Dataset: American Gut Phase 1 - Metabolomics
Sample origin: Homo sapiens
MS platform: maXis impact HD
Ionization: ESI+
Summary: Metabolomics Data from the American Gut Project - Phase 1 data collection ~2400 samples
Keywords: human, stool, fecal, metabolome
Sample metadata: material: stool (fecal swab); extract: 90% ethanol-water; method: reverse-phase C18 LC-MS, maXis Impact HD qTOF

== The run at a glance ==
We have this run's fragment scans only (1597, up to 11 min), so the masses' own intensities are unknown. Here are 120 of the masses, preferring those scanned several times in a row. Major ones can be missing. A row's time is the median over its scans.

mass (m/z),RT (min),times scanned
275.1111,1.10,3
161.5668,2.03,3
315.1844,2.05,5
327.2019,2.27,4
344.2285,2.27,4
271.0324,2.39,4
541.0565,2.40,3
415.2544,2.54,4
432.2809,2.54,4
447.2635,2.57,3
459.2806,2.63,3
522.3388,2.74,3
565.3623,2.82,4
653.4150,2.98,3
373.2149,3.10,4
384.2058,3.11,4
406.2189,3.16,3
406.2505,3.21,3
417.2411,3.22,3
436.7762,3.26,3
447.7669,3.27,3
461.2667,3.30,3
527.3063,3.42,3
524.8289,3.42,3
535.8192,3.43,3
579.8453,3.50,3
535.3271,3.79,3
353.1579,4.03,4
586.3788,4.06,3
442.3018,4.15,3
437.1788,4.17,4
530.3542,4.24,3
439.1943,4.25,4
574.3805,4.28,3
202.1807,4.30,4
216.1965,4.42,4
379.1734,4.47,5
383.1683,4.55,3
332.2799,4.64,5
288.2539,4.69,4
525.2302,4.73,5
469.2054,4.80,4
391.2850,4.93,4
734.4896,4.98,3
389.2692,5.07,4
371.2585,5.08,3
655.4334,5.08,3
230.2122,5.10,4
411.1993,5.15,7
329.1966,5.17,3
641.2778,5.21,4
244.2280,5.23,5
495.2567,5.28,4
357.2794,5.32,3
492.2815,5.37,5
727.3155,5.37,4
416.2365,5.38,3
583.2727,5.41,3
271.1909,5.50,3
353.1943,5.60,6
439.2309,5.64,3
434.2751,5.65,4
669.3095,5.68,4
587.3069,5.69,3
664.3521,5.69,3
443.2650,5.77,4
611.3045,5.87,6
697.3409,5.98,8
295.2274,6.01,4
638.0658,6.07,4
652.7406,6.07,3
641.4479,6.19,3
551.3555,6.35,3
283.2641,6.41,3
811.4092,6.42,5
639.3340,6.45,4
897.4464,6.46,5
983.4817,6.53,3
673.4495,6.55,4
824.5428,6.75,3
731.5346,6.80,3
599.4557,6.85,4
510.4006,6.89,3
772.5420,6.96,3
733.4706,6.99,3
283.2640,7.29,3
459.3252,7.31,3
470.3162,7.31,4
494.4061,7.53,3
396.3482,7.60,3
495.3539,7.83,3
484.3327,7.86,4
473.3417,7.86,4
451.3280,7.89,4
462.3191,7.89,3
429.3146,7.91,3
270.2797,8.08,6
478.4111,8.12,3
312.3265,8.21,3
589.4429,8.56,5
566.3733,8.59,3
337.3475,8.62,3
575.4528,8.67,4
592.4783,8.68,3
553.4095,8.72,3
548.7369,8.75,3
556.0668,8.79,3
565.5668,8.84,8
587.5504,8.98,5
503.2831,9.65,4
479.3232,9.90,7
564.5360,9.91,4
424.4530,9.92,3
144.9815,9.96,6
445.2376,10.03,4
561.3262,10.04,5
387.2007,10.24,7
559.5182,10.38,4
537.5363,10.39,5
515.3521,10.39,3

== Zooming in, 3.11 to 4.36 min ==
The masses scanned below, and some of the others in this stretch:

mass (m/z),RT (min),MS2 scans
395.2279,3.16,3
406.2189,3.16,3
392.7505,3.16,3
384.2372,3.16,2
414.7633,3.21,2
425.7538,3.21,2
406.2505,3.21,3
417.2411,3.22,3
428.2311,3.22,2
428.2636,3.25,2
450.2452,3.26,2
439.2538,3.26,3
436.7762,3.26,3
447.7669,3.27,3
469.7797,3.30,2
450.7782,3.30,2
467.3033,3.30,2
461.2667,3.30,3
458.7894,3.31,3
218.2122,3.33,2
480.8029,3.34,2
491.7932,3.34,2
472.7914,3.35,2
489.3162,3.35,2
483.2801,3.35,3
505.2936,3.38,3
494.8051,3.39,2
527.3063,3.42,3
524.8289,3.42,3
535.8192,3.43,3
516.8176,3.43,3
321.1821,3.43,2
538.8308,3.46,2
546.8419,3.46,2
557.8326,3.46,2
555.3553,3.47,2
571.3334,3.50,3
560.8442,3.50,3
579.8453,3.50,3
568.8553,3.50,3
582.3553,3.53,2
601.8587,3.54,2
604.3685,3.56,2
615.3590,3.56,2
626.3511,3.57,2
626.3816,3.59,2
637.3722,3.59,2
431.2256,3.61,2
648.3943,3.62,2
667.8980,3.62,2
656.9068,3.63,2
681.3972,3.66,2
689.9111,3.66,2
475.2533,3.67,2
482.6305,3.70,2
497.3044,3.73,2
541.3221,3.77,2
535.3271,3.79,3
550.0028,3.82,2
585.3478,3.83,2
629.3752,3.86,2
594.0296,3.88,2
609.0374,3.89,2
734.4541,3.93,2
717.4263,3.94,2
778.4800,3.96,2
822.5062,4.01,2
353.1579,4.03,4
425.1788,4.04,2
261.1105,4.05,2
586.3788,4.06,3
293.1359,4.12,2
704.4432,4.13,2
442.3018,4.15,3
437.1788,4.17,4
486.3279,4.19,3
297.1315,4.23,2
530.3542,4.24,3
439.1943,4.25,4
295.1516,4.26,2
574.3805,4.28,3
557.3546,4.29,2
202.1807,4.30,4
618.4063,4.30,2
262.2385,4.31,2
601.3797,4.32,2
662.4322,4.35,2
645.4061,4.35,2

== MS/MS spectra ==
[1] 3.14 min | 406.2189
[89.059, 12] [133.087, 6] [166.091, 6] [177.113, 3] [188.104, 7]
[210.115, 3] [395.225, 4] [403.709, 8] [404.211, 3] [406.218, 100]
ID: Likely magnesium adduct ion: MgC16H35N4O4Cl+. Confidence 0.51.

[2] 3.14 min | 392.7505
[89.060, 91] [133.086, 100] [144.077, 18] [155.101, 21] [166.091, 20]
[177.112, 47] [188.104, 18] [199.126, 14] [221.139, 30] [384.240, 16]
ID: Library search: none. No formula scored well. Low-mass fragments fit 89.060 C4H9O2+. Possible markers: 89.060 (polyethylene glycol unit).

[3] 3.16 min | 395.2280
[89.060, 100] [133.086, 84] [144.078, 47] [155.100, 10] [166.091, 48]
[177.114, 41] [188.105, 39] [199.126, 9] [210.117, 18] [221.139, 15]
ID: Tentative composition C18H35O9+. This ion alone may not settle the call. Confidence 0.51.
Assigned peaks:
- 221.139: C10H21O5+ loss of C8H14O4
- 89.060: C4H9O2+

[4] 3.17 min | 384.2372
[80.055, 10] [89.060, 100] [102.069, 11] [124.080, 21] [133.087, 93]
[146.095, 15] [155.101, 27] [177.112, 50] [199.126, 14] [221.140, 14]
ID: Tentative composition C20H34NO6+. This ion alone may not settle the call. Confidence 0.51.
Assigned peaks:
- 221.140: C13H19NO2+•
- 177.112: C8H17O4+
- 89.060: C4H9O2+

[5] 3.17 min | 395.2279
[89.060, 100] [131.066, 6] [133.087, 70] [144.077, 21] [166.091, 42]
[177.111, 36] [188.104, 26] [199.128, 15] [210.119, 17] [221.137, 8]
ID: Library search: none. No formula scored well. Low-mass fragments fit 89.060 C4H9O2+. Possible markers: 89.060 (polyethylene glycol unit).

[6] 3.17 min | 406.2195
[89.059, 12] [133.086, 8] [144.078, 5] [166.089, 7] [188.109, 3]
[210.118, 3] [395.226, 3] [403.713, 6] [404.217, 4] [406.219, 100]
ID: Likely magnesium adduct ion: MgC16H35N4O4Cl+. Confidence 0.51.

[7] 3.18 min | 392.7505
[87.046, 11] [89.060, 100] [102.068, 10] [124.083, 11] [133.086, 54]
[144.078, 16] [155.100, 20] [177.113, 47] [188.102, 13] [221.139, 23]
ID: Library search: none. No formula scored well. Low-mass fragments fit 89.060 C4H9O2+. Possible markers: 89.060 (polyethylene glycol unit).

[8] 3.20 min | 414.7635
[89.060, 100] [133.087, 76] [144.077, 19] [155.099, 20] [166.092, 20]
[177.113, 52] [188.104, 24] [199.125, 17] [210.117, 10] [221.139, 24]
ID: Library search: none. No formula scored well. Low-mass fragments fit 89.060 C4H9O2+. Possible markers: 89.060 (polyethylene glycol unit).

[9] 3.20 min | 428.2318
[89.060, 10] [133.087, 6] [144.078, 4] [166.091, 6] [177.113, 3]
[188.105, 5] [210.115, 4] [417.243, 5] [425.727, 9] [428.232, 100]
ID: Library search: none. No formula scored well. Low-mass fragments fit 89.060 C4H9O2+. Possible markers: 89.060 (polyethylene glycol unit).

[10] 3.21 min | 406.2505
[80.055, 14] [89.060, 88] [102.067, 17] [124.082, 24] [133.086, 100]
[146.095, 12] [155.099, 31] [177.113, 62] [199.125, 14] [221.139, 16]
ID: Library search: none. No formula scored well. Low-mass fragments fit 89.060 C4H9O2+. Possible markers: 89.060 (polyethylene glycol unit).

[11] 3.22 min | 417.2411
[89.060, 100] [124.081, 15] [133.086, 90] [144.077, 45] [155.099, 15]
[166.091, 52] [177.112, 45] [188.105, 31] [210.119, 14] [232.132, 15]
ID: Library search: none. No formula scored well. Low-mass fragments fit 89.060 C4H9O2+. Possible markers: 89.060 (polyethylene glycol unit).

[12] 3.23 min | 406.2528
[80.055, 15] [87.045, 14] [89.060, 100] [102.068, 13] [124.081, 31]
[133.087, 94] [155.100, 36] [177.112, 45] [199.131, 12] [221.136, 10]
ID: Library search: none. No formula scored well. Low-mass fragments fit 89.060 C4H9O2+, 87.045 C4H7O2+. Possible markers: 89.060 (polyethylene glycol unit).

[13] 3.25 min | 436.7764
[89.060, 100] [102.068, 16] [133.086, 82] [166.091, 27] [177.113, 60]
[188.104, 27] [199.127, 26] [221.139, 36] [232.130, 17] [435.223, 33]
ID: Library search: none. No formula scored well. Low-mass fragments fit 89.060 C4H9O2+. Possible markers: 89.060 (polyethylene glycol unit).

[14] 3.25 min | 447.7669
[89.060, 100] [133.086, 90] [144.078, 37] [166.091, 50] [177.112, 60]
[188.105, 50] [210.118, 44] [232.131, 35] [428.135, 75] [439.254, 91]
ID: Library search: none. No formula scored well. Low-mass fragments fit 89.060 C4H9O2+. Possible markers: 89.060 (polyethylene glycol unit).

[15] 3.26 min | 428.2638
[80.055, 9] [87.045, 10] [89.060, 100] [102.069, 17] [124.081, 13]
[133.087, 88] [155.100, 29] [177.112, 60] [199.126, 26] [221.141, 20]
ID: Tentative composition C22H38NO7+. The call may need more than this one scan. Confidence 0.50.
Assigned peaks:
- 221.141: C13H19NO2+•
- 177.112: C8H17O4+
- 89.060: C4H9O2+

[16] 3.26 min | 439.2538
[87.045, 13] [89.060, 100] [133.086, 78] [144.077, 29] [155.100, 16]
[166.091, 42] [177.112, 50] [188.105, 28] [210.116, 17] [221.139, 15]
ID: Tentative composition C20H39O10+. This ion alone may not settle the call. Confidence 0.58.
Assigned peaks:
- 221.139: C10H21O5+
- 177.112: C8H17O4+
- 89.060: C4H9O2+
- 87.045: C4H7O2+

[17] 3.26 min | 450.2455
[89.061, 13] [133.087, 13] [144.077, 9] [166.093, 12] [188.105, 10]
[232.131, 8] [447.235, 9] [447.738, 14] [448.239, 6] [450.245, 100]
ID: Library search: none. No formula scored well. Low-mass fragments fit 89.061 C4H9O2+. Possible markers: 89.061 (polyethylene glycol unit).

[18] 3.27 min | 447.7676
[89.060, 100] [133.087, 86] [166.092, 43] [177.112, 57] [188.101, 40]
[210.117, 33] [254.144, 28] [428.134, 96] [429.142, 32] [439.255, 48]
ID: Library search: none. No formula scored well. Low-mass fragments fit 89.060 C4H9O2+. Possible markers: 89.060 (polyethylene glycol unit).

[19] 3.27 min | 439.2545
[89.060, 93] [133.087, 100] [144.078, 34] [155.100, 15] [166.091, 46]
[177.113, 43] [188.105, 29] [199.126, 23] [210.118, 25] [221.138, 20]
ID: Tentative composition C20H39O10+. This ion alone may not settle the call. Confidence 0.51.
Assigned peaks:
- 221.138: C10H21O5+
- 177.113: C8H17O4+
- 89.060: C4H9O2+

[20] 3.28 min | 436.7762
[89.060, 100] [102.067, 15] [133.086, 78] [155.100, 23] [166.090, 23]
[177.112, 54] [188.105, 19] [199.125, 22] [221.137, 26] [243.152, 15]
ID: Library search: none. No formula scored well. Low-mass fragments fit 89.060 C4H9O2+. Possible markers: 89.060 (polyethylene glycol unit).

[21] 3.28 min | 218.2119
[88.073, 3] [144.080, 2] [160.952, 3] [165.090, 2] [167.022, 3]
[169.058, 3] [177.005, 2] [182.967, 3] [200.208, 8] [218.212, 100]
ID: Ion formula C12H28NO2+; adduct and structure open. This scan alone may not settle the call.

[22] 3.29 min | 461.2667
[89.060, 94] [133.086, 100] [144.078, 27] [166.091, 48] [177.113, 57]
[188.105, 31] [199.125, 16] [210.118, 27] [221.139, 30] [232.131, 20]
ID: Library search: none. No formula scored well. Low-mass fragments fit 89.060 C4H9O2+. Possible markers: 89.060 (polyethylene glycol unit).

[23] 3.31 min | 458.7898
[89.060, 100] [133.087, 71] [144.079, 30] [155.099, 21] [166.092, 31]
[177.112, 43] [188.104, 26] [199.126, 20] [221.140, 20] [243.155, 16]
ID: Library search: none. No formula scored well. Low-mass fragments fit 89.060 C4H9O2+. Possible markers: 89.060 (polyethylene glycol unit).

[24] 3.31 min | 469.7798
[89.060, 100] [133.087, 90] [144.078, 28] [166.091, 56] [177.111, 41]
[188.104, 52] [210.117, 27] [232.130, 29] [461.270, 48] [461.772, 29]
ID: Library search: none. No formula scored well. Low-mass fragments fit 89.060 C4H9O2+. Possible markers: 89.060 (polyethylene glycol unit).

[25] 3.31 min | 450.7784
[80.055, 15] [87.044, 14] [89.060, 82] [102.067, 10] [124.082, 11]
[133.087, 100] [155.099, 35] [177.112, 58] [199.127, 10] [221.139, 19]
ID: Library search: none. No formula scored well. Low-mass fragments fit 89.060 C4H9O2+, 87.044 C4H7O2+. Possible markers: 89.060 (polyethylene glycol unit).

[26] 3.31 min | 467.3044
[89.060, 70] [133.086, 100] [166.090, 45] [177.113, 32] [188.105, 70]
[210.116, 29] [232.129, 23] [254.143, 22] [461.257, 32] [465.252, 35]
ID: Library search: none. No formula scored well. Low-mass fragments fit 89.060 C4H9O2+. Possible markers: 89.060 (polyethylene glycol unit).

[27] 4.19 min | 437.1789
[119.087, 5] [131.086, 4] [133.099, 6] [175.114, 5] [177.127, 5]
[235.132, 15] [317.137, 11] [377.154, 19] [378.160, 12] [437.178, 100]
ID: Tentative composition C20H30NaO9+.

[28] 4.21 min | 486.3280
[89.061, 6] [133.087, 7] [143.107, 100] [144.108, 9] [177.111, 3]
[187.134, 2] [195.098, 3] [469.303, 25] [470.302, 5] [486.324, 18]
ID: Tentative composition C22H48NO10+. This ion alone may not settle the call. Confidence 0.86.
Assigned peaks:
- 486.324: C22H48NO10+ (precursor)
- 143.107: C8H15O2+

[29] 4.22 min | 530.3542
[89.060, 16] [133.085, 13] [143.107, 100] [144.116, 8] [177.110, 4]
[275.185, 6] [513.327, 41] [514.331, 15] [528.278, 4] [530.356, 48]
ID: Tentatively CCCCCC(=O)OCCOCCOCCOCCOCCOCCOCCOCCOCCO (C24H48O11, [M+NH4]+). Confidence 0.69. Class: Fatty Acyls.
Candidates for C24H48O11 [M+NH4]+, with the chance of each:
- CCCCCC(=O)OCCOCCOCCOCCOCCOCCOCCOCCOCCO: 0.69
- other: 0.31
Assigned peaks:
- 530.356: C24H52NO11+ (precursor)
- 513.327: C24H49O11+ loss of NH3
- 275.185: C14H27O5+
- 143.107: C8H15O2+
- 89.060: C4H9O2+

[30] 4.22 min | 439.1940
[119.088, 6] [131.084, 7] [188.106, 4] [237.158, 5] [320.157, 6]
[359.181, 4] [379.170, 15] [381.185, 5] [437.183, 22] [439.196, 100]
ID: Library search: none. No formula scored well.

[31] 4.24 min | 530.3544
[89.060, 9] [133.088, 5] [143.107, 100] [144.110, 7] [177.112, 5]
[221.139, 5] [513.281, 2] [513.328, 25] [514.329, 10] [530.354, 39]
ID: [M+NH4]+ of C24H48O11, probably CCCCCC(=O)OCCOCCOCCOCCOCCOCCOCCOCCOCCO. Confidence 0.72. Class: Fatty Acyls.
Candidates for C24H48O11 [M+NH4]+, with the chance of each:
- CCCCCC(=O)OCCOCCOCCOCCOCCOCCOCCOCCOCCO: 0.72
- other: 0.28
Assigned peaks:
- 530.354: C24H52NO11+ (precursor)
- 513.328: C24H49O11+ loss of NH3
- 221.139: C10H21O5+ (*CCOCCOCCOCCOCCO)
- 177.112: C8H17O4+ (*CCOCCOCCOCCO)
- 143.107: C8H15O2+ (*CCOC(=O)CCCCC)
- 89.060: C4H9O2+ (*CCOCCO)

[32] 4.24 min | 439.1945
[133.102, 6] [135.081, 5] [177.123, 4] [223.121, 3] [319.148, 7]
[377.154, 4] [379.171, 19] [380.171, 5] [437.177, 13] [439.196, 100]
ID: Tentative composition C20H32NaO9+. This scan alone may not settle the call.

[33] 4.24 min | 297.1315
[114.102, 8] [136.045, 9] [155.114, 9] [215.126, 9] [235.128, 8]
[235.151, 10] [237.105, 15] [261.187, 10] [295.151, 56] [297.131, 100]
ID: Ion formula C13H22NaO6+; adduct and structure open. This scan alone may not settle the call.

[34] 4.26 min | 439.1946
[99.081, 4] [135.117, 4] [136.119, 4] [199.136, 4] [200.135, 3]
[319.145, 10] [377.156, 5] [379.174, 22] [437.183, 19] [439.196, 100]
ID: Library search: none. No formula scored well. Losses from the precursor: C2H4O2 to 379.174. Low-mass fragments fit 135.117 C10H15+, 99.081 C6H11O+.

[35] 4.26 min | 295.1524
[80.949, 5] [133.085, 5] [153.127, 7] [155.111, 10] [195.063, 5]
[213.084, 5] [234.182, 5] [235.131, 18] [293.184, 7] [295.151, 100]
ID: Tentative composition C14H24NaO5+. This scan alone may not settle the call.

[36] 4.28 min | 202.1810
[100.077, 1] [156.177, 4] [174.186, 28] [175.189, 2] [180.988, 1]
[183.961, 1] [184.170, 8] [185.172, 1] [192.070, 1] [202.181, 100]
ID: Tentative composition C11H24NO2+. This scan alone may not settle the call.

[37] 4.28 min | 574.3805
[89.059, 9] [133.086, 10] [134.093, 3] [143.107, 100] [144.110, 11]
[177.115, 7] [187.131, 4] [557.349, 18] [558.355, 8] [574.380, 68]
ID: Tentatively CCCCCC(=O)OCCOCCOCCOCCOCCOCCOCCOCCOCCOCCO (C26H52O12, [M+NH4]+). Confidence 0.69. Class: Fatty Acyls.
Candidates for C26H52O12 [M+NH4]+, with the chance of each:
- CCCCCC(=O)OCCOCCOCCOCCOCCOCCOCCOCCOCCOCCO: 0.69
- CCC(C)(C)C(=O)OCCOCCOCCOCCOCCOCCOCCOCCOCCOCCO: 0.04
- other: 0.27
Assigned peaks:
- 574.380: C26H56NO12+ (precursor)
- 557.349: C26H53O12+ loss of NH3
- 143.107: C8H15O2+
- 89.059: C4H9O2+

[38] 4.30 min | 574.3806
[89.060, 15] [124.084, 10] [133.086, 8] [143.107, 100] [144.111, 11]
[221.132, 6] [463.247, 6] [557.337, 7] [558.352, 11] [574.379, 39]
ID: Tentative composition C26H56NO12+. Confidence 0.58.
Assigned peaks:
- 574.379: C26H56NO12+ (precursor)
- 221.132: C17H17+
- 143.107: C8H15O2+
- 89.060: C4H9O2+

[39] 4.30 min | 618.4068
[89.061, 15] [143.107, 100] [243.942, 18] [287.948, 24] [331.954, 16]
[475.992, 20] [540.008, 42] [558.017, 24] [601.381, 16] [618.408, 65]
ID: Ion formula C28H60NO13+; adduct and structure open. This scan alone may not settle the call. Much of the strong signal is not assigned to this ion.

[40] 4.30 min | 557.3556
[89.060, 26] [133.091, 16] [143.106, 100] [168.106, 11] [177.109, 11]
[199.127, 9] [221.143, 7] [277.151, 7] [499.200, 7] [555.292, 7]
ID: Comes out with scan 37, and the two masses fit one molecule, C26H52O12, as [M+NH4]+ there and [M+H]+ here. The ion is then C26H53O12+.
Assigned peaks:
- 143.106: C8H15O2+
- 89.060: C4H9O2+

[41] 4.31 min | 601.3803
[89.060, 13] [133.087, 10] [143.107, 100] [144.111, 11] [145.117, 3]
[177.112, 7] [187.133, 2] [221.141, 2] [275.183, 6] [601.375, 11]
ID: Tentative composition C28H57O13+. Confidence 0.66.
Candidates for C28H56O13 [M+H]+, with the chance of each:
- CCCCCC(=O)OCCOCCOCCOCCOCCOCCOCCOCCOCCOCCOCCO: 0.48
- other: 0.52
Assigned peaks:
- 601.375: C28H57O13+ (precursor)
- 275.183: C14H27O5+
- 177.112: C8H17O4+
- 143.107: C8H15O2+
- 89.060: C4H9O2+

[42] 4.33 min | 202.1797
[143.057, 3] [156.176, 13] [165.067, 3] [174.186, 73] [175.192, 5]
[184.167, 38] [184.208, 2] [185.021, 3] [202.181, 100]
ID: Likely formula C11H23NO2 ([M+H]+, ion C11H24NO2+). This scan alone may not settle the call. Confidence 0.86.
Assigned peaks:
- 202.181: C11H24NO2+ (precursor)
- 174.186: C10H24NO+ loss of CO

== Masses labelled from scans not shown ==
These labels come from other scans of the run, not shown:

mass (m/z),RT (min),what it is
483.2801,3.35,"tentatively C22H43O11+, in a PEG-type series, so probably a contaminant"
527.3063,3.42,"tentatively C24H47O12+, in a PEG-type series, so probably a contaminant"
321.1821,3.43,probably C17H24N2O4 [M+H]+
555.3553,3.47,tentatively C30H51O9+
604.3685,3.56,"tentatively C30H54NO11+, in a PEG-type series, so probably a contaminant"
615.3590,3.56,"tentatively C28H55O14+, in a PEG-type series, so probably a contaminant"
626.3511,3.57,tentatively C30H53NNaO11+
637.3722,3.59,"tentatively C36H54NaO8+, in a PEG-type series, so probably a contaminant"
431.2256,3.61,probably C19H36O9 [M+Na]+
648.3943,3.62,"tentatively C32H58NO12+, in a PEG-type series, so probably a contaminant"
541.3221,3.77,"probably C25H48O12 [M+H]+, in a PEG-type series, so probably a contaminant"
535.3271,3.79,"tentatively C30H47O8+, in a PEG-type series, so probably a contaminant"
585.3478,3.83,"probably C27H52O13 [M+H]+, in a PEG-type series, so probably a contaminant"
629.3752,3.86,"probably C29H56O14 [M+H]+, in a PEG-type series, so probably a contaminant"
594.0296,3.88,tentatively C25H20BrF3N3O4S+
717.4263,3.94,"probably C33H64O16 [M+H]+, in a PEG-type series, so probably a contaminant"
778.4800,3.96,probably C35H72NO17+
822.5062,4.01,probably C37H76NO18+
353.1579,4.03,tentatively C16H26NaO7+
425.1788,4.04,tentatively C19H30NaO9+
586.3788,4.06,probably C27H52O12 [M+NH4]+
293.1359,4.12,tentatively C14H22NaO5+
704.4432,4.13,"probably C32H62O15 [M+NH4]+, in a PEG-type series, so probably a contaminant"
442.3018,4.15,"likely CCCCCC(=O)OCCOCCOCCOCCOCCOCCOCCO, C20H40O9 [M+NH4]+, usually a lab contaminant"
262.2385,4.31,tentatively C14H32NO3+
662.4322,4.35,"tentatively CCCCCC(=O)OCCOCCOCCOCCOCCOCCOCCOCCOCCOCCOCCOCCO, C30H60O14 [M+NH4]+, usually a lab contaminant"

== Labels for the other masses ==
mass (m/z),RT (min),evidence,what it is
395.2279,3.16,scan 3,"tentatively C18H35O9+, in a PEG-type series, so probably a contaminant"
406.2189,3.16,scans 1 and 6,probably a magnesium adduct ion
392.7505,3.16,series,"probably a PEG-type polymer or detergent, one of a series with steps of C2H4O"
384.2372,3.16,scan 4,tentatively C20H34NO6+
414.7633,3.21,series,"probably a PEG-type polymer or detergent, one of a series with steps of C2H4O"
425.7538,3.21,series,"probably a PEG-type polymer or detergent, one of a series with steps of C2H4O"
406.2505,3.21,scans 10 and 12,unassigned
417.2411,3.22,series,"probably a PEG-type polymer or detergent, one of a series with steps of C2H4O"
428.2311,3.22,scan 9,unassigned
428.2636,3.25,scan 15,tentatively C22H38NO7+
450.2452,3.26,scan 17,unassigned
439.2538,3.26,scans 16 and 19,"tentatively C20H39O10+, in a PEG-type series, so probably a contaminant"
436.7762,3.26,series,"probably a PEG-type polymer or detergent, one of a series with steps of C2H4O"
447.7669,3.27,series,"probably a PEG-type polymer or detergent, one of a series with steps of C2H4O"
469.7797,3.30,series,"probably a PEG-type polymer or detergent, one of a series with steps of C2H4O"
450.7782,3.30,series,"probably a PEG-type polymer or detergent, one of a series with steps of C2H4O"
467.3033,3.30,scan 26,unassigned
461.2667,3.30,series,"probably a PEG-type polymer or detergent, one of a series with steps of C2H4O"
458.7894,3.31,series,"probably a PEG-type polymer or detergent, one of a series with steps of C2H4O"
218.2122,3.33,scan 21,probably C12H28NO2+
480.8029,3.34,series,"probably a PEG-type polymer or detergent, one of a series with steps of C2H4O"
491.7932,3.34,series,"probably a PEG-type polymer or detergent, one of a series with steps of C2H4O"
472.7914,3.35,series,"probably a PEG-type polymer or detergent, one of a series with steps of C2H4O"
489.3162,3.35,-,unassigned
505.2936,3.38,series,"probably a PEG-type polymer or detergent, one of a series with steps of C2H4O"
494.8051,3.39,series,"probably a PEG-type polymer or detergent, one of a series with steps of C2H4O"
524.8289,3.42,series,"probably a PEG-type polymer or detergent, one of a series with steps of C2H4O"
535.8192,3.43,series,"probably a PEG-type polymer or detergent, one of a series with steps of C2H4O"
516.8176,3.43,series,"probably a PEG-type polymer or detergent, one of a series with steps of C2H4O"
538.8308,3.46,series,"probably a PEG-type polymer or detergent, one of a series with steps of C2H4O"
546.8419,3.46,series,"probably a PEG-type polymer or detergent, one of a series with steps of C2H4O"
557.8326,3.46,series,"probably a PEG-type polymer or detergent, one of a series with steps of C2H4O"
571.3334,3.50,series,"probably a PEG-type polymer or detergent, one of a series with steps of C2H4O"
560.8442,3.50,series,"probably a PEG-type polymer or detergent, one of a series with steps of C2H4O"
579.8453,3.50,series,"probably a PEG-type polymer or detergent, one of a series with steps of C2H4O"
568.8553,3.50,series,"probably a PEG-type polymer or detergent, one of a series with steps of C2H4O"
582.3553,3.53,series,"probably a PEG-type polymer or detergent, one of a series with steps of C2H4O"
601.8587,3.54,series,"probably a PEG-type polymer or detergent, one of a series with steps of C2H4O"
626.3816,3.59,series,"probably a PEG-type polymer or detergent, one of a series with steps of C2H4O"
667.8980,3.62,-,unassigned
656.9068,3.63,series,"probably a PEG-type polymer or detergent, one of a series with steps of C2H4O"
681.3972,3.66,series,"probably a PEG-type polymer or detergent, one of a series with steps of C2H4O"
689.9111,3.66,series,"probably a PEG-type polymer or detergent, one of a series with steps of C2H4O"
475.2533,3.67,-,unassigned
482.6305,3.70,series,"probably a PEG-type polymer or detergent, one of a series with steps of C2H4O"
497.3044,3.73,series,"probably a PEG-type polymer or detergent, one of a series with steps of C2H4O"
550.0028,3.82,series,"probably a PEG-type polymer or detergent, one of a series with steps of C2H4O"
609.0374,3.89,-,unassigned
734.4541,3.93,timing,"probably [M+NH4]+ of the molecule that gives 717.4263 (C33H64O16), in a PEG-type series, so probably a contaminant"
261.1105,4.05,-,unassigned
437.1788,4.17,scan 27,tentatively C20H30NaO9+
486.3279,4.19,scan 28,"tentatively C22H48NO10+, in a PEG-type series, so probably a contaminant"
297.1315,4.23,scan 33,probably C13H22NaO6+
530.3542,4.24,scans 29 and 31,"likely CCCCCC(=O)OCCOCCOCCOCCOCCOCCOCCOCCOCCO, C24H48O11 [M+NH4]+, usually a lab contaminant"
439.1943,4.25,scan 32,tentatively C20H32NaO9+
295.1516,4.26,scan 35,tentatively C14H24NaO5+
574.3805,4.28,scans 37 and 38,"tentatively CCCCCC(=O)OCCOCCOCCOCCOCCOCCOCCOCCOCCOCCO, C26H52O12 [M+NH4]+, usually a lab contaminant"
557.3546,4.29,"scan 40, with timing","probably [M+H]+ of the molecule that gives 574.3805 (tentatively CCCCCC(=O)OCCOCCOCCOCCOCCOCCOCCOCCOCCOCCO), usually a lab contaminant"
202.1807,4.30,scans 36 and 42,probably C11H23NO2 [M+H]+
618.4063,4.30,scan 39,"probably C28H60NO13+ (the spectrum may be mixed), in a PEG-type series, so probably a contaminant"
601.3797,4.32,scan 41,"tentatively C28H57O13+, in a PEG-type series, so probably a contaminant"
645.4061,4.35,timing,"probably [M+H]+ of the molecule that gives 662.4322 (C30H60O14), usually a lab contaminant"

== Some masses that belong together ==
- At 3.94 min, 2 masses probably come from one molecule, C33H64O16, in a PEG-type series, so probably a contaminant: 717.4263 [M+H]+ and 734.4541 [M+NH4]+.
- At 4.28 min, 2 masses probably come from one molecule, tentatively CCCCCC(=O)OCCOCCOCCOCCOCCOCCOCCOCCOCCOCCO (C26H52O12), usually a lab contaminant: 574.3805 [M+NH4]+ and 557.3546 [M+H]+.
- At 4.35 min, 2 masses probably come from one molecule, tentatively CCCCCC(=O)OCCOCCOCCOCCOCCOCCOCCOCCOCCOCCOCCOCCO (C30H60O14), usually a lab contaminant: 662.4322 [M+NH4]+ and 645.4061 [M+H]+.